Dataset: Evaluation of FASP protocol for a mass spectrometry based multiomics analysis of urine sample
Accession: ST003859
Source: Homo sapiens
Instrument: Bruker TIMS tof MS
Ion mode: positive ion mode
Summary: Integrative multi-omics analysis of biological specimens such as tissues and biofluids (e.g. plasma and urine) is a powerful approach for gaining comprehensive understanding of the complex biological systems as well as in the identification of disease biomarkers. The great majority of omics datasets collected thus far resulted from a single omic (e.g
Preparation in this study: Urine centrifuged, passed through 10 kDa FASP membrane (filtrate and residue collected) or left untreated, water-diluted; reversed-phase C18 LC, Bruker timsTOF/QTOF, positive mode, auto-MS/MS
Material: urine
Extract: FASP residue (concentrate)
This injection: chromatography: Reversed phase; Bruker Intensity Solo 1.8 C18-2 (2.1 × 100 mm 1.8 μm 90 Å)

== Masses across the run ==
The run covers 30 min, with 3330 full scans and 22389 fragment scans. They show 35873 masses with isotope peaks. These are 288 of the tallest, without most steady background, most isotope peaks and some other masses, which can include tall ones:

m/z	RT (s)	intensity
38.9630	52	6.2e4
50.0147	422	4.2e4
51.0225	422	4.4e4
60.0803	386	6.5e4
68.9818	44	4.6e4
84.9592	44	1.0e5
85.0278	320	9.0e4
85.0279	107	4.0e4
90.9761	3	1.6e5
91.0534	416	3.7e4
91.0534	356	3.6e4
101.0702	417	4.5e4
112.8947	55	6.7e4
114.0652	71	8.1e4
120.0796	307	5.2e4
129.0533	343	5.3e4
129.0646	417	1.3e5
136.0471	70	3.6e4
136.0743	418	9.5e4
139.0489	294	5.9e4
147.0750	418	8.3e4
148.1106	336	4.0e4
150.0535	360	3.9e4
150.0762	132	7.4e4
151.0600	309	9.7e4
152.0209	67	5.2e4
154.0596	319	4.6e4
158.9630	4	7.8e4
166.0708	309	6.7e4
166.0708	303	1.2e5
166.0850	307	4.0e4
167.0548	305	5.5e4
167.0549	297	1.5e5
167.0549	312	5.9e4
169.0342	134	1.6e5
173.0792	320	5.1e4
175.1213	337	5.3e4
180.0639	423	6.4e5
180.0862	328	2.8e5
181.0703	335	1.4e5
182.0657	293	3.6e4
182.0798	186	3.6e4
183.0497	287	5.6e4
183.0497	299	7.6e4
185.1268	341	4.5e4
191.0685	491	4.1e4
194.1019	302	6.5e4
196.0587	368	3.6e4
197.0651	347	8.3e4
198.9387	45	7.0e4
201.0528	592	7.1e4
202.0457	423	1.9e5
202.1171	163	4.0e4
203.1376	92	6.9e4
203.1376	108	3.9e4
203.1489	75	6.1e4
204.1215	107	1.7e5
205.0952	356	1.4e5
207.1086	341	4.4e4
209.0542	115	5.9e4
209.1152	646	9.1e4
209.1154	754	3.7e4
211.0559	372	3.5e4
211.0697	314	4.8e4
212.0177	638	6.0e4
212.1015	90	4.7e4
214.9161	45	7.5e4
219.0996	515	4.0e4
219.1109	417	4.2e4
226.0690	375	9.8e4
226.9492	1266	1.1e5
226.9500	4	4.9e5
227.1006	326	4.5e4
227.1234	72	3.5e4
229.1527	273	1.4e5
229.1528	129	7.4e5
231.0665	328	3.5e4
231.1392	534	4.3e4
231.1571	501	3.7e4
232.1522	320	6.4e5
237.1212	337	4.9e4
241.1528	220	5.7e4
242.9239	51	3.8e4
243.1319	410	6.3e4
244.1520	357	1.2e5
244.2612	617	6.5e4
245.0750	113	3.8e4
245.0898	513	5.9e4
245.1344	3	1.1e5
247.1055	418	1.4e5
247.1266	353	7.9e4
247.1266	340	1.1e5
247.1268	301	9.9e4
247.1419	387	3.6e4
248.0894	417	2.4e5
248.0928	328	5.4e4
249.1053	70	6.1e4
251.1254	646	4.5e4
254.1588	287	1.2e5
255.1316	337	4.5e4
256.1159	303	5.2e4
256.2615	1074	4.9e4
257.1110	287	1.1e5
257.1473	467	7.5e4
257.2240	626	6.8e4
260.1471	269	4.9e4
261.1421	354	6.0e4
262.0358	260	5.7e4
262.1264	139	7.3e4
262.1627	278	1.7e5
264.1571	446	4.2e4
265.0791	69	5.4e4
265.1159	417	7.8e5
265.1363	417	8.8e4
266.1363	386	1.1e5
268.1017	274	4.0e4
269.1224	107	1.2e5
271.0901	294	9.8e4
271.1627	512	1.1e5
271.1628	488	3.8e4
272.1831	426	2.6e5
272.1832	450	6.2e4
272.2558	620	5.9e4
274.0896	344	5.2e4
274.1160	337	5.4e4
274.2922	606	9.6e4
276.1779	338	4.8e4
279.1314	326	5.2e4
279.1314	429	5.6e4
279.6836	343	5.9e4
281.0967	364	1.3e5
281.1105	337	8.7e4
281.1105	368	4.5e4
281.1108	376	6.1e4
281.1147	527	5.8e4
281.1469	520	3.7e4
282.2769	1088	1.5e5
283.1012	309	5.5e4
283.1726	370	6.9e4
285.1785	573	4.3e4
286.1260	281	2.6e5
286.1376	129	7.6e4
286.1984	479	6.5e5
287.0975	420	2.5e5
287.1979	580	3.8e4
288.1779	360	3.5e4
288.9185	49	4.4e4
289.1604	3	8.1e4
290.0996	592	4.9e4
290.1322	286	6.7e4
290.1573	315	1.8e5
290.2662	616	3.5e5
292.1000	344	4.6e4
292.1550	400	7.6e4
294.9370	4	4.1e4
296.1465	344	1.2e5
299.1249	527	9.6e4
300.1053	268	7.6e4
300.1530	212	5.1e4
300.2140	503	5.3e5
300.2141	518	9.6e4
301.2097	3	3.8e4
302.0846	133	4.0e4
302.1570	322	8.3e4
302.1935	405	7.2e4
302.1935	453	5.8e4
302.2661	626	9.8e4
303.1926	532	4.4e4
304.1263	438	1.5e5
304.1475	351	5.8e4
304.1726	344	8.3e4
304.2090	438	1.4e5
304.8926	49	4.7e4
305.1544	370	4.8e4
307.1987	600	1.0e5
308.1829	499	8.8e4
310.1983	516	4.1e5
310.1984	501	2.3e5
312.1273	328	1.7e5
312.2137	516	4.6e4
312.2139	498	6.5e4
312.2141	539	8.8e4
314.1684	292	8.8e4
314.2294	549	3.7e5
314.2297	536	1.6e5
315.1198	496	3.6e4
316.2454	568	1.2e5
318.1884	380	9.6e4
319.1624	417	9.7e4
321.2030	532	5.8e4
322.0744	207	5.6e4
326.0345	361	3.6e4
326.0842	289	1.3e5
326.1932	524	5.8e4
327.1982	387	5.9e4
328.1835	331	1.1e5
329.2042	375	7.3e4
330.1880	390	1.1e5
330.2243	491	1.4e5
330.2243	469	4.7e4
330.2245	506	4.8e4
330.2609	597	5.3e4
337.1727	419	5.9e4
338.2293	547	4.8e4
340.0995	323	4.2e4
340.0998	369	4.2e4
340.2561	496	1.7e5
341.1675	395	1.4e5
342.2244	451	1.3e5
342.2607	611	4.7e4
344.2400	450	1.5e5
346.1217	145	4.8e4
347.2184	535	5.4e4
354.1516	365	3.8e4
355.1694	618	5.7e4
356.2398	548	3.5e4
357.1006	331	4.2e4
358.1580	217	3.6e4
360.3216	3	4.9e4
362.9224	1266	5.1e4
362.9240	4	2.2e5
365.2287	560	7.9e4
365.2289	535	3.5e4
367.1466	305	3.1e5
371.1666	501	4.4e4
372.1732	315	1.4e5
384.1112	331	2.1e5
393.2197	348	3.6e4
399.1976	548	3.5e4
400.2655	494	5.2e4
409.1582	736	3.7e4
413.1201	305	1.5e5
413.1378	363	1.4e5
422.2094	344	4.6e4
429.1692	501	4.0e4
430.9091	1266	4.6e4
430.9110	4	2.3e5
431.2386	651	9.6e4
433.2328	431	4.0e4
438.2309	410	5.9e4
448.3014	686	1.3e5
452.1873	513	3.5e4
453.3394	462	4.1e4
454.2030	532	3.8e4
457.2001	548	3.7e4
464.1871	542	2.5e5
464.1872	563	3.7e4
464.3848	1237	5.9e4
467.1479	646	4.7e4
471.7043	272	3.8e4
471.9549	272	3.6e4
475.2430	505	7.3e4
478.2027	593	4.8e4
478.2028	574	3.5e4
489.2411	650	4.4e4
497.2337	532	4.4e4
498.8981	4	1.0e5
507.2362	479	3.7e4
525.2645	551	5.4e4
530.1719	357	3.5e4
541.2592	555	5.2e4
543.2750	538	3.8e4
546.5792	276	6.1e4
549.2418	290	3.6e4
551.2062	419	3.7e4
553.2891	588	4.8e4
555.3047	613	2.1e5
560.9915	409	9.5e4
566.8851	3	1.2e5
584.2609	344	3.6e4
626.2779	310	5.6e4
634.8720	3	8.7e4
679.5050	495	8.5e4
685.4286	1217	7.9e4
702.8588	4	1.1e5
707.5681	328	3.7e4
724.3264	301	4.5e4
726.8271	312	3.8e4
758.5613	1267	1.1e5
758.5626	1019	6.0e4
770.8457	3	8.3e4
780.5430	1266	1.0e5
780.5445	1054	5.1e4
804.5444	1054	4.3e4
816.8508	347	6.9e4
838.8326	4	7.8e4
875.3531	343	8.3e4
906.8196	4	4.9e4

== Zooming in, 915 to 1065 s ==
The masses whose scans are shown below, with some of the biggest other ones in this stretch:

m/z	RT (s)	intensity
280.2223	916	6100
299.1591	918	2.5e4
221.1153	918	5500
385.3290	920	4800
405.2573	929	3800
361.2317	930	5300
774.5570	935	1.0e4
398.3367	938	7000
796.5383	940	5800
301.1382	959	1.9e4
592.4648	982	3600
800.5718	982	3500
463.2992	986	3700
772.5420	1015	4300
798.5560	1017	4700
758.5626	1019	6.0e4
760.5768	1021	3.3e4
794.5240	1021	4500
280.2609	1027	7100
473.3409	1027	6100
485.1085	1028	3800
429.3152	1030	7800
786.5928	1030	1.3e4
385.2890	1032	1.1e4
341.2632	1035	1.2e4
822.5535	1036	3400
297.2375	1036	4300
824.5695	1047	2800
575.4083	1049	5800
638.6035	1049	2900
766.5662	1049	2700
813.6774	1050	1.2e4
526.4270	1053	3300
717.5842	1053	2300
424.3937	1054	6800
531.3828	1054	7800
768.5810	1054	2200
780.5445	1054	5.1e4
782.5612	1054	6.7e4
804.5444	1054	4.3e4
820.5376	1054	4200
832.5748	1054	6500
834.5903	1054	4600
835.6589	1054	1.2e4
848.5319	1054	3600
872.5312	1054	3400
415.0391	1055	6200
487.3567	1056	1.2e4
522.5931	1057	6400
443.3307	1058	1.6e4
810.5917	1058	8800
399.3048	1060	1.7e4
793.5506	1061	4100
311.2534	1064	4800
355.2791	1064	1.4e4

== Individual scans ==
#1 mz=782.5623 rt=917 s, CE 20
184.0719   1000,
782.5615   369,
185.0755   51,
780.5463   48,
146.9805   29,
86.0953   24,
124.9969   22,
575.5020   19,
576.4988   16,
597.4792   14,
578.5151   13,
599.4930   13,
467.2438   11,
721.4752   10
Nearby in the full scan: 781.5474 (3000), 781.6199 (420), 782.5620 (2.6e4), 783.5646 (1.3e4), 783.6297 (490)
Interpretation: Ion formula probably C44H81NO8P+. Estimated probability 0.70.
Peak assignments: 184.0719 = C5H15NO4P+; 782.5615 = C44H81NO8P+ (precursor)

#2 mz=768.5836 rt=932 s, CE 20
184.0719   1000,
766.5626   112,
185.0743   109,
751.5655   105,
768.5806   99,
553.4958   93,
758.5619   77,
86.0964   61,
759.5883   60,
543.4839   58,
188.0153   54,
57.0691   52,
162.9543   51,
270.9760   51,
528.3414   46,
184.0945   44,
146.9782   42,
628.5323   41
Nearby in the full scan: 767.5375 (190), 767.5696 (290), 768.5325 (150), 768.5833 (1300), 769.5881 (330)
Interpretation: Ion C44H83NO7P+, likely [M+H]+ of C44H82NO7P; structure open. Estimated probability 0.78. Likely class: Glycerophospholipids.
Peak assignments: 57.0691 = C4H9+; 86.0964 = C5H12N+; 184.0719 = C5H15NO4P+; 184.0945 = C9H14NO3+; 528.3414 = C28H51NO6P+; 768.5806 = C44H83NO7P+ (precursor)

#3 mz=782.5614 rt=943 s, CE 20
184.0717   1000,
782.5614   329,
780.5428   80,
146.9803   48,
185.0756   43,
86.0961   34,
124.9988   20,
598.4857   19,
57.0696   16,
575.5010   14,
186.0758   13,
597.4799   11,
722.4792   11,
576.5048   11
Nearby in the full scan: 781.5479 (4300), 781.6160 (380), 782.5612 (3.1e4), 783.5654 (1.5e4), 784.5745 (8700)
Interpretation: Ion formula probably C44H81NO8P+. Estimated probability 0.70. Likely class: Glycerophospholipids.
Peak assignments: 184.0717 = C5H15NO4P+; 782.5614 = C44H81NO8P+ (precursor)

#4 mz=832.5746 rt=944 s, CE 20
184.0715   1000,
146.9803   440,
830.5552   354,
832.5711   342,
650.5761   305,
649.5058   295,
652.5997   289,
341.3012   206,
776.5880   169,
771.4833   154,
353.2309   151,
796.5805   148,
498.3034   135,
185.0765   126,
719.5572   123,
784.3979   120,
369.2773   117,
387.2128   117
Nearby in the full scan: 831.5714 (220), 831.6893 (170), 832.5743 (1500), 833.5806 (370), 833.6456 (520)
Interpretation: Ion formula probably C46H84NNaO8P+. This scan alone may not settle the call. Estimated probability 0.72.
Peak assignments: 146.9803 = C2H5NaO4P+; 353.2309 = C20H33O5+; 369.2773 = C25H37O2+; 387.2128 = C23H31O5+; 719.5572 = C43H78NO5P+•; 796.5805 = C45H83NO8P+; 832.5711 = C46H84NNaO8P+ (precursor)

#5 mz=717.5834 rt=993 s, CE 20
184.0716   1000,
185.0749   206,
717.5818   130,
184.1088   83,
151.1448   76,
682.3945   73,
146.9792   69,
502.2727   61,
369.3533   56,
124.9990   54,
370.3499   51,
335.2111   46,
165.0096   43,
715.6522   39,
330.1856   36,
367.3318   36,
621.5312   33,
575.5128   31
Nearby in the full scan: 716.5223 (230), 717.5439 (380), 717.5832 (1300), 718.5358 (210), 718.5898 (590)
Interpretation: Ion C40H82N2O6P+, likely [M+H]+ of C40H81N2O6P; structure open. Estimated probability 0.87.
Peak assignments: 124.9990 = C2H6O4P+; 184.0716 = C5H15NO4P+; 184.1088 = C6H19NO3P+; 717.5818 = C40H82N2O6P+ (precursor)

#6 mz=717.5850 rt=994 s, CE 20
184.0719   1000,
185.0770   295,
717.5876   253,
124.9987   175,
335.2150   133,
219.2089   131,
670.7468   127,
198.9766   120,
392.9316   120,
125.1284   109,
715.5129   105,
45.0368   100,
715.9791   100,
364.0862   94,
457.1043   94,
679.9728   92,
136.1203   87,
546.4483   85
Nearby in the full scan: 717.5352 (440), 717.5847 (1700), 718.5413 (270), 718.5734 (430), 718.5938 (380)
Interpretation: Lipid: SM 35:1;O2 (C40H81N2O6P, [M+H]+).
Peak assignments: 124.9987 = C2H6O4P+; 184.0719 = C5H15NO4P+; 219.2089 = C16H27+; 717.5876 = C40H82N2O6P+ (precursor)

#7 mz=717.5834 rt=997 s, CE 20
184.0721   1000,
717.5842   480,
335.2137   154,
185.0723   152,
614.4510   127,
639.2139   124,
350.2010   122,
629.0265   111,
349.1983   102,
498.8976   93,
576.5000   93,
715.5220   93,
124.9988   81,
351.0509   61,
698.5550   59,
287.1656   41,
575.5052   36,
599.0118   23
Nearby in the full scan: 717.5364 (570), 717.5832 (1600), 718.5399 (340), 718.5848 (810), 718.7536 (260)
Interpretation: sphingomyelin; SM 35:1;O2; C40H81N2O6P; [M+H]+. Sum composition; the individual chains are not resolved.
Peak assignments: 124.9988 = C2H6O4P+; 184.0721 = C5H15NO4P+; 717.5842 = C40H82N2O6P+ (precursor)

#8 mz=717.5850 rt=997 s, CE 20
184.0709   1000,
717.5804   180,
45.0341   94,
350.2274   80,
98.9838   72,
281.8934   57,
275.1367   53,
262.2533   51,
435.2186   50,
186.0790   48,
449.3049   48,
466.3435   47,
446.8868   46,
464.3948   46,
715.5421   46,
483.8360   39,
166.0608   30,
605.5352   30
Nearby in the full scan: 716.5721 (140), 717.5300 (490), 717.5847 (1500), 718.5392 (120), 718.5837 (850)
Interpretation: [M+H]+ of SM 35:1;O2, C40H81N2O6P (rule-based lipid annotation).
Peak assignments: 45.0341 = C2H5O+; 98.9838 = H4O4P+; 717.5804 = C40H82N2O6P+ (precursor)

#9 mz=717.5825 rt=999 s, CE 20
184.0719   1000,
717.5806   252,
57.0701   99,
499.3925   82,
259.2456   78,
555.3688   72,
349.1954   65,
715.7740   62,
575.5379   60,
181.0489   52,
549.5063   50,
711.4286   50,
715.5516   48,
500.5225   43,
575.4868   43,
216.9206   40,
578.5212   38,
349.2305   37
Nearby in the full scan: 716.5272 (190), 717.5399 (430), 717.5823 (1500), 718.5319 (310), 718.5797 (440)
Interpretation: Lipid: SM 35:1;O2 (C40H81N2O6P, [M+H]+).
Peak assignments: 57.0701 = C4H9+; 184.0719 = C5H15NO4P+; 549.5063 = C31H70N2O3P+; 575.4868 = C32H68N2O4P+; 717.5806 = C40H82N2O6P+ (precursor)

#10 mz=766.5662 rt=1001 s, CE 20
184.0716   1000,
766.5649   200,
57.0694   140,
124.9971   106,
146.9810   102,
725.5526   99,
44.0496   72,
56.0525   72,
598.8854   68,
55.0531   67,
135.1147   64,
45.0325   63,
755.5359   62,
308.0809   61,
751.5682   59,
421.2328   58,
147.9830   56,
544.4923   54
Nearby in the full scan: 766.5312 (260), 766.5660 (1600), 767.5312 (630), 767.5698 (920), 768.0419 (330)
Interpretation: The ion is C44H81NO7P+. Estimated probability 0.93. Likely class: Glycerophospholipids.
Peak assignments: 44.0496 = C2H6N+; 45.0325 = C2H5O+; 55.0531 = C4H7+; 57.0694 = C4H9+; 184.0716 = C5H15NO4P+; 421.2328 = C20H38O7P+; 766.5649 = C44H81NO7P+ (precursor)

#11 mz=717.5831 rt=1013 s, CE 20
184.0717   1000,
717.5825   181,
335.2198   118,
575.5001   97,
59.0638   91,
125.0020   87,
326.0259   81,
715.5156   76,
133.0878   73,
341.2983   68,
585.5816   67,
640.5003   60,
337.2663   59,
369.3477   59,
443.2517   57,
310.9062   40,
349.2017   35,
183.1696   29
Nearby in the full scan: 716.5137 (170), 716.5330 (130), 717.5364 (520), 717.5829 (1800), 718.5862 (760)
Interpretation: [M+H]+ of SM 35:1;O2, C40H81N2O6P (rule-based lipid annotation). Sum composition; the individual chains are not resolved.
Peak assignments: 184.0717 = C5H15NO4P+; 369.3477 = C27H45+; 640.5003 = C37H71NO5P+; 717.5825 = C40H82N2O6P+ (precursor)

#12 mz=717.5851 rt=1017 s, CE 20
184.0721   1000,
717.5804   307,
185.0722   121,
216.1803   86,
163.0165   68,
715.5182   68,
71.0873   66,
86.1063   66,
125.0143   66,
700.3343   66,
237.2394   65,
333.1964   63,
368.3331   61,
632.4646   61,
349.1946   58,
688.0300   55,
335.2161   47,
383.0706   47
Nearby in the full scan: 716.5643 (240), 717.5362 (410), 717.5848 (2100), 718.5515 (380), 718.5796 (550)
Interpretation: Lipid: SM 35:1;O2 (C40H81N2O6P, [M+H]+).
Peak assignments: 184.0721 = C5H15NO4P+; 717.5804 = C40H82N2O6P+ (precursor)

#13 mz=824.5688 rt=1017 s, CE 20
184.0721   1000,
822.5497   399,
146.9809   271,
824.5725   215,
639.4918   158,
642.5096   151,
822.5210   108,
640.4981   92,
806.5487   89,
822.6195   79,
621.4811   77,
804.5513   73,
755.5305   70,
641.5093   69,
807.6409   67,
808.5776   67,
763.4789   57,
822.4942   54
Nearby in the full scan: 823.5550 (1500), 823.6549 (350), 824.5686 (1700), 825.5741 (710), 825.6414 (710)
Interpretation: Ion formula probably C44H84NNaO9P+. Estimated probability 0.57.
Peak assignments: 146.9809 = C2H5NaO4P+; 621.4811 = C34H70O7P+; 640.4981 = C35H72NNaO5P+; 641.5093 = C41H69O5+; 824.5725 = C44H84NNaO9P+ (precursor)

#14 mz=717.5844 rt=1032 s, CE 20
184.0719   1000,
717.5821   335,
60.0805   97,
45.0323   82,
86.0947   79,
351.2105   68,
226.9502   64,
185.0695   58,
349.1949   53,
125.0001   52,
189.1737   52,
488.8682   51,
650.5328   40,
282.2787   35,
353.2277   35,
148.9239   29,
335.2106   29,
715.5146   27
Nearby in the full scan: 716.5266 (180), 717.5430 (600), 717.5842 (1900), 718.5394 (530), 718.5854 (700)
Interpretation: [M+H]+ of SM 35:1;O2, C40H81N2O6P (rule-based lipid annotation). Sum composition; the individual chains are not resolved.
Peak assignments: 45.0323 = C2H5O+; 60.0805 = C3H10N+; 184.0719 = C5H15NO4P+; 185.0695 = C11H9N2O+; 717.5821 = C40H82N2O6P+ (precursor)

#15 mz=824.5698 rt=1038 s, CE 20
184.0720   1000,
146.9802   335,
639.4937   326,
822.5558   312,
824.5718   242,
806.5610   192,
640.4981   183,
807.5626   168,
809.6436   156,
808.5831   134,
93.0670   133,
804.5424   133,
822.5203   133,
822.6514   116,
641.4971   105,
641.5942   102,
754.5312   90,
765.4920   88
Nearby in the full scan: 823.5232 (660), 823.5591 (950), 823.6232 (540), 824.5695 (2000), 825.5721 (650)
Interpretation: The ion is C46H83NO9P+. This scan alone may not settle the call.

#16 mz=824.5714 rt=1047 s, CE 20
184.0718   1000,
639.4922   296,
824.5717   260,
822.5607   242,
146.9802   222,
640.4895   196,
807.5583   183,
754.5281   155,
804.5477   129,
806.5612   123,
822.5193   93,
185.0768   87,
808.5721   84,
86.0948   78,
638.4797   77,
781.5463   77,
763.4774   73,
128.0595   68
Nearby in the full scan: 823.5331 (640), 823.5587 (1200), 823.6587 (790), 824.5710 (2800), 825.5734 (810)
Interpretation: Ion C46H83NO9P+, likely [M+H]+ of C46H82NO9P; structure open. Estimated probability 0.74. Likely class: Glycerophospholipids.
Peak assignments: 184.0718 = C5H15NO4P+; 640.4895 = C40H66NO5+; 806.5612 = C46H81NO8P+; 824.5717 = C46H83NO9P+ (precursor)

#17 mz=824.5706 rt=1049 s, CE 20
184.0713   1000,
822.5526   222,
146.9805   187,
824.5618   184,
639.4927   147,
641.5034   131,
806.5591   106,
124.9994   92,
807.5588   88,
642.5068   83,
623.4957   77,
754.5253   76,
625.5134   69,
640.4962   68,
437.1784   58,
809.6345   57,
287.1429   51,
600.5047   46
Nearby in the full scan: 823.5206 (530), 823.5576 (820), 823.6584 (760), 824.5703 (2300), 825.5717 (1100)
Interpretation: Probably PC 38:5;O, C46H82NO9P, as [M+H]+. Estimated probability 0.74.
Peak assignments: 124.9994 = C2H6O4P+; 184.0713 = C5H15NO4P+; 623.4957 = C34H72O7P+

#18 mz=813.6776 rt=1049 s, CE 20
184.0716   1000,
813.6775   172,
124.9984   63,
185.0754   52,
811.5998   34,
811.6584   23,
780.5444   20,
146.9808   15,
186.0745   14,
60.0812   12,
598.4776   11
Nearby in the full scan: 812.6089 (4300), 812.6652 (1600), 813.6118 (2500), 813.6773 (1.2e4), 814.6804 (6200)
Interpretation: Fragments are those of a sphingomyelin. Mass fits SM 42:2;O2, C47H93N2O6P, as [M+H]+.
Peak assignments: 124.9984 = C2H6O4P+; 184.0716 = C5H15NO4P+; 813.6775 = C47H94N2O6P+ (precursor)

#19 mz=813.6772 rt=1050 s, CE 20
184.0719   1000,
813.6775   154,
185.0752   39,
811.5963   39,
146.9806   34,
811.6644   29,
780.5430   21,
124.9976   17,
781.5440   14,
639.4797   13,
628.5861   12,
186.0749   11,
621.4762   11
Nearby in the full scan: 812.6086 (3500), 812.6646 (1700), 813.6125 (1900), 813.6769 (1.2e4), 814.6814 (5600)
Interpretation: Ion C47H94N2O6P+, likely [M+H]+ of C47H93N2O6P; structure open. Estimated probability 0.96. Likely class: Sphingolipids.
Peak assignments: 184.0719 = C5H15NO4P+; 813.6775 = C47H94N2O6P+ (precursor)

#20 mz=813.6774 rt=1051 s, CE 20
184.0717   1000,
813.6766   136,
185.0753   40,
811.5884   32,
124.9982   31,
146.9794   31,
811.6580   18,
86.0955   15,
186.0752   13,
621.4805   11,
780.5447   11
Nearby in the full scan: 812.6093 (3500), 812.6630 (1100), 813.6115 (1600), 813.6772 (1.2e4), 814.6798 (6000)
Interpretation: Ion C47H94N2O6P+, likely [M+H]+ of C47H93N2O6P; structure open. Estimated probability 0.97.
Peak assignments: 184.0717 = C5H15NO4P+; 813.6766 = C47H94N2O6P+ (precursor)

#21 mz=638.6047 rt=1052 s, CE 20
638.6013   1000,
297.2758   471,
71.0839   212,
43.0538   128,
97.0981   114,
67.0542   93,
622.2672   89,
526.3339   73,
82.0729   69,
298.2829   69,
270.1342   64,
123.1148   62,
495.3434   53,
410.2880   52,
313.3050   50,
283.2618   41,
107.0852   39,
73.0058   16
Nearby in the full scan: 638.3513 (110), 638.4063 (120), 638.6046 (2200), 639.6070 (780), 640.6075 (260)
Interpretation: By mass alone: 107.0852 C8H11+, 67.0542 C5H7+, 43.0538 C3H7+.

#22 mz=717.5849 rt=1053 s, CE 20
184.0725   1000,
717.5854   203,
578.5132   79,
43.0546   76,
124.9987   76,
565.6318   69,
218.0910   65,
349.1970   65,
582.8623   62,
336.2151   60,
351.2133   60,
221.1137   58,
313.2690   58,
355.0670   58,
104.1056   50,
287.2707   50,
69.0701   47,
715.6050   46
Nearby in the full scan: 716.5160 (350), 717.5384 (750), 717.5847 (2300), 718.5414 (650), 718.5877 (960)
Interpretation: Fragments are those of a sphingomyelin. Mass fits SM 35:1;O2, C40H81N2O6P, as [M+H]+. Only the total of carbons and double bonds is known.
Peak assignments: 43.0546 = C3H7+; 69.0701 = C5H9+; 104.1056 = C5H14NO+; 124.9987 = C2H6O4P+; 184.0725 = C5H15NO4P+; 287.2707 = C21H35+; 717.5854 = C40H82N2O6P+ (precursor)

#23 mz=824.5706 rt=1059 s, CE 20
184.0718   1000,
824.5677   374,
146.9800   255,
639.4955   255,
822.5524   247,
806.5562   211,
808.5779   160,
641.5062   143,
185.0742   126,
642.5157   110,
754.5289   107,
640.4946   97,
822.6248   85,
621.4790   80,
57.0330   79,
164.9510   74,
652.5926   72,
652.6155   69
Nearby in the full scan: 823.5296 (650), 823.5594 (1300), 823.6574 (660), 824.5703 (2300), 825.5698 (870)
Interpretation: Ion formula probably C46H83NO9P+. This scan alone may not settle the call. Estimated probability 0.89.
Peak assignments: 57.0330 = C3H5O+; 184.0718 = C5H15NO4P+; 621.4790 = C34H70O7P+; 639.4955 = C41H67O5+; 641.5062 = C34H74O8P+; 642.5157 = C37H73NO5P+; 824.5677 = C46H83NO9P+ (precursor)

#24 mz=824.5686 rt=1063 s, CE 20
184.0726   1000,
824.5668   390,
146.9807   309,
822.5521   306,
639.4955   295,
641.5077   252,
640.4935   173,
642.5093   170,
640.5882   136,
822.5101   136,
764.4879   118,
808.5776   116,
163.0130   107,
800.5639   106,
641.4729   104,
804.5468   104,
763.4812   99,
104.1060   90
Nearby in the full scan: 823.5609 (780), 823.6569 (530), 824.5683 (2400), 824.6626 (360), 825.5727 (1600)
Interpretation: Ion formula probably C44H84NNaO9P+. This ion alone may not settle the call. Estimated probability 0.79.
Peak assignments: 104.1060 = C5H14NO+; 146.9807 = C2H5NaO4P+; 639.4955 = C41H67O5+; 640.4935 = C41H69O3P+•; 824.5668 = C44H84NNaO9P+ (precursor)

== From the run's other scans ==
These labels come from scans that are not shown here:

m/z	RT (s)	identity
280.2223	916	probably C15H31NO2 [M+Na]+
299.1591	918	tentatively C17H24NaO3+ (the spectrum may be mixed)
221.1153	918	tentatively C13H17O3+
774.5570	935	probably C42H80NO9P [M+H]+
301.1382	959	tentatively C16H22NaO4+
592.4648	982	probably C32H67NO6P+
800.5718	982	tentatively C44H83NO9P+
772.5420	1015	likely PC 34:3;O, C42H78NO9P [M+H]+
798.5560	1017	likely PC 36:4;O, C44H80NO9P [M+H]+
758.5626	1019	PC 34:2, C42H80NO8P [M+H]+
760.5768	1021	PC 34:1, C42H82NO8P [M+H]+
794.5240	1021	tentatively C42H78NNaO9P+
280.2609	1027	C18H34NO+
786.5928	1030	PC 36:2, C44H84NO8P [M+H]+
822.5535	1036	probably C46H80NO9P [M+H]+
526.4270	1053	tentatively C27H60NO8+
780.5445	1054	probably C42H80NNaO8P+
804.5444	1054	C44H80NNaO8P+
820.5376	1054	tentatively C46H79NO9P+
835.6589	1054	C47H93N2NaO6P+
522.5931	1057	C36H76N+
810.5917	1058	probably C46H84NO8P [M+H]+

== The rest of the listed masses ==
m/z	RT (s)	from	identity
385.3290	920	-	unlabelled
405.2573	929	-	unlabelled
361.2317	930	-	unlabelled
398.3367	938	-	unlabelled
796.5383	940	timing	probably [M+Na]+ of the molecule that gives 774.5570 (C42H80NO9P)
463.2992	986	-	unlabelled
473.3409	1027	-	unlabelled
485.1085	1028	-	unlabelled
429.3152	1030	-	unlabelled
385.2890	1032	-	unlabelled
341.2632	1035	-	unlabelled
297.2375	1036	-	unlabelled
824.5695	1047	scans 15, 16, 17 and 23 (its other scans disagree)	likely PC 38:5;O, C46H82NO9P [M+H]+
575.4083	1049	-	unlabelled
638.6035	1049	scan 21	unlabelled
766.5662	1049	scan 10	C44H81NO7P+
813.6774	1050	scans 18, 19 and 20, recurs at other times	SM 42:2;O2, C47H93N2O6P [M+H]+ (perhaps background, or a peak's tail)
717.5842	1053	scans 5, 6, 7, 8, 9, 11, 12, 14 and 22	SM 35:1;O2, C40H81N2O6P [M+H]+
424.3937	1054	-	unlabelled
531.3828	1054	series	probably an ethoxylated polymer, one of a series with steps of C2H4O
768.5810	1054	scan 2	probably C44H82NO7P [M+H]+
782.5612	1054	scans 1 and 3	tentatively C44H81NO8P+
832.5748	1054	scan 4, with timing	probably [M+Na]+ of the molecule that gives 810.5917 (C46H84NO8P)
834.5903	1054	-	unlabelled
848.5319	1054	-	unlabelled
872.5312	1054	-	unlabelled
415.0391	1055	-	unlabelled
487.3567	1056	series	probably an ethoxylated polymer, one of a series with steps of C2H4O
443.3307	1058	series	probably an ethoxylated polymer, one of a series with steps of C2H4O
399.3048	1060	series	probably an ethoxylated polymer, one of a series with steps of C2H4O
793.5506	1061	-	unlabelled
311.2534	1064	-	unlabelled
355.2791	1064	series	probably an ethoxylated polymer, one of a series with steps of C2H4O

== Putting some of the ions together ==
- At 935 s, 2 masses probably come from one molecule, C42H80NO9P: 774.5570 [M+H]+ and 796.5383 [M+Na]+.
- At 1058 s, 2 masses probably come from one molecule, C46H84NO8P: 810.5917 [M+H]+ and 832.5748 [M+Na]+.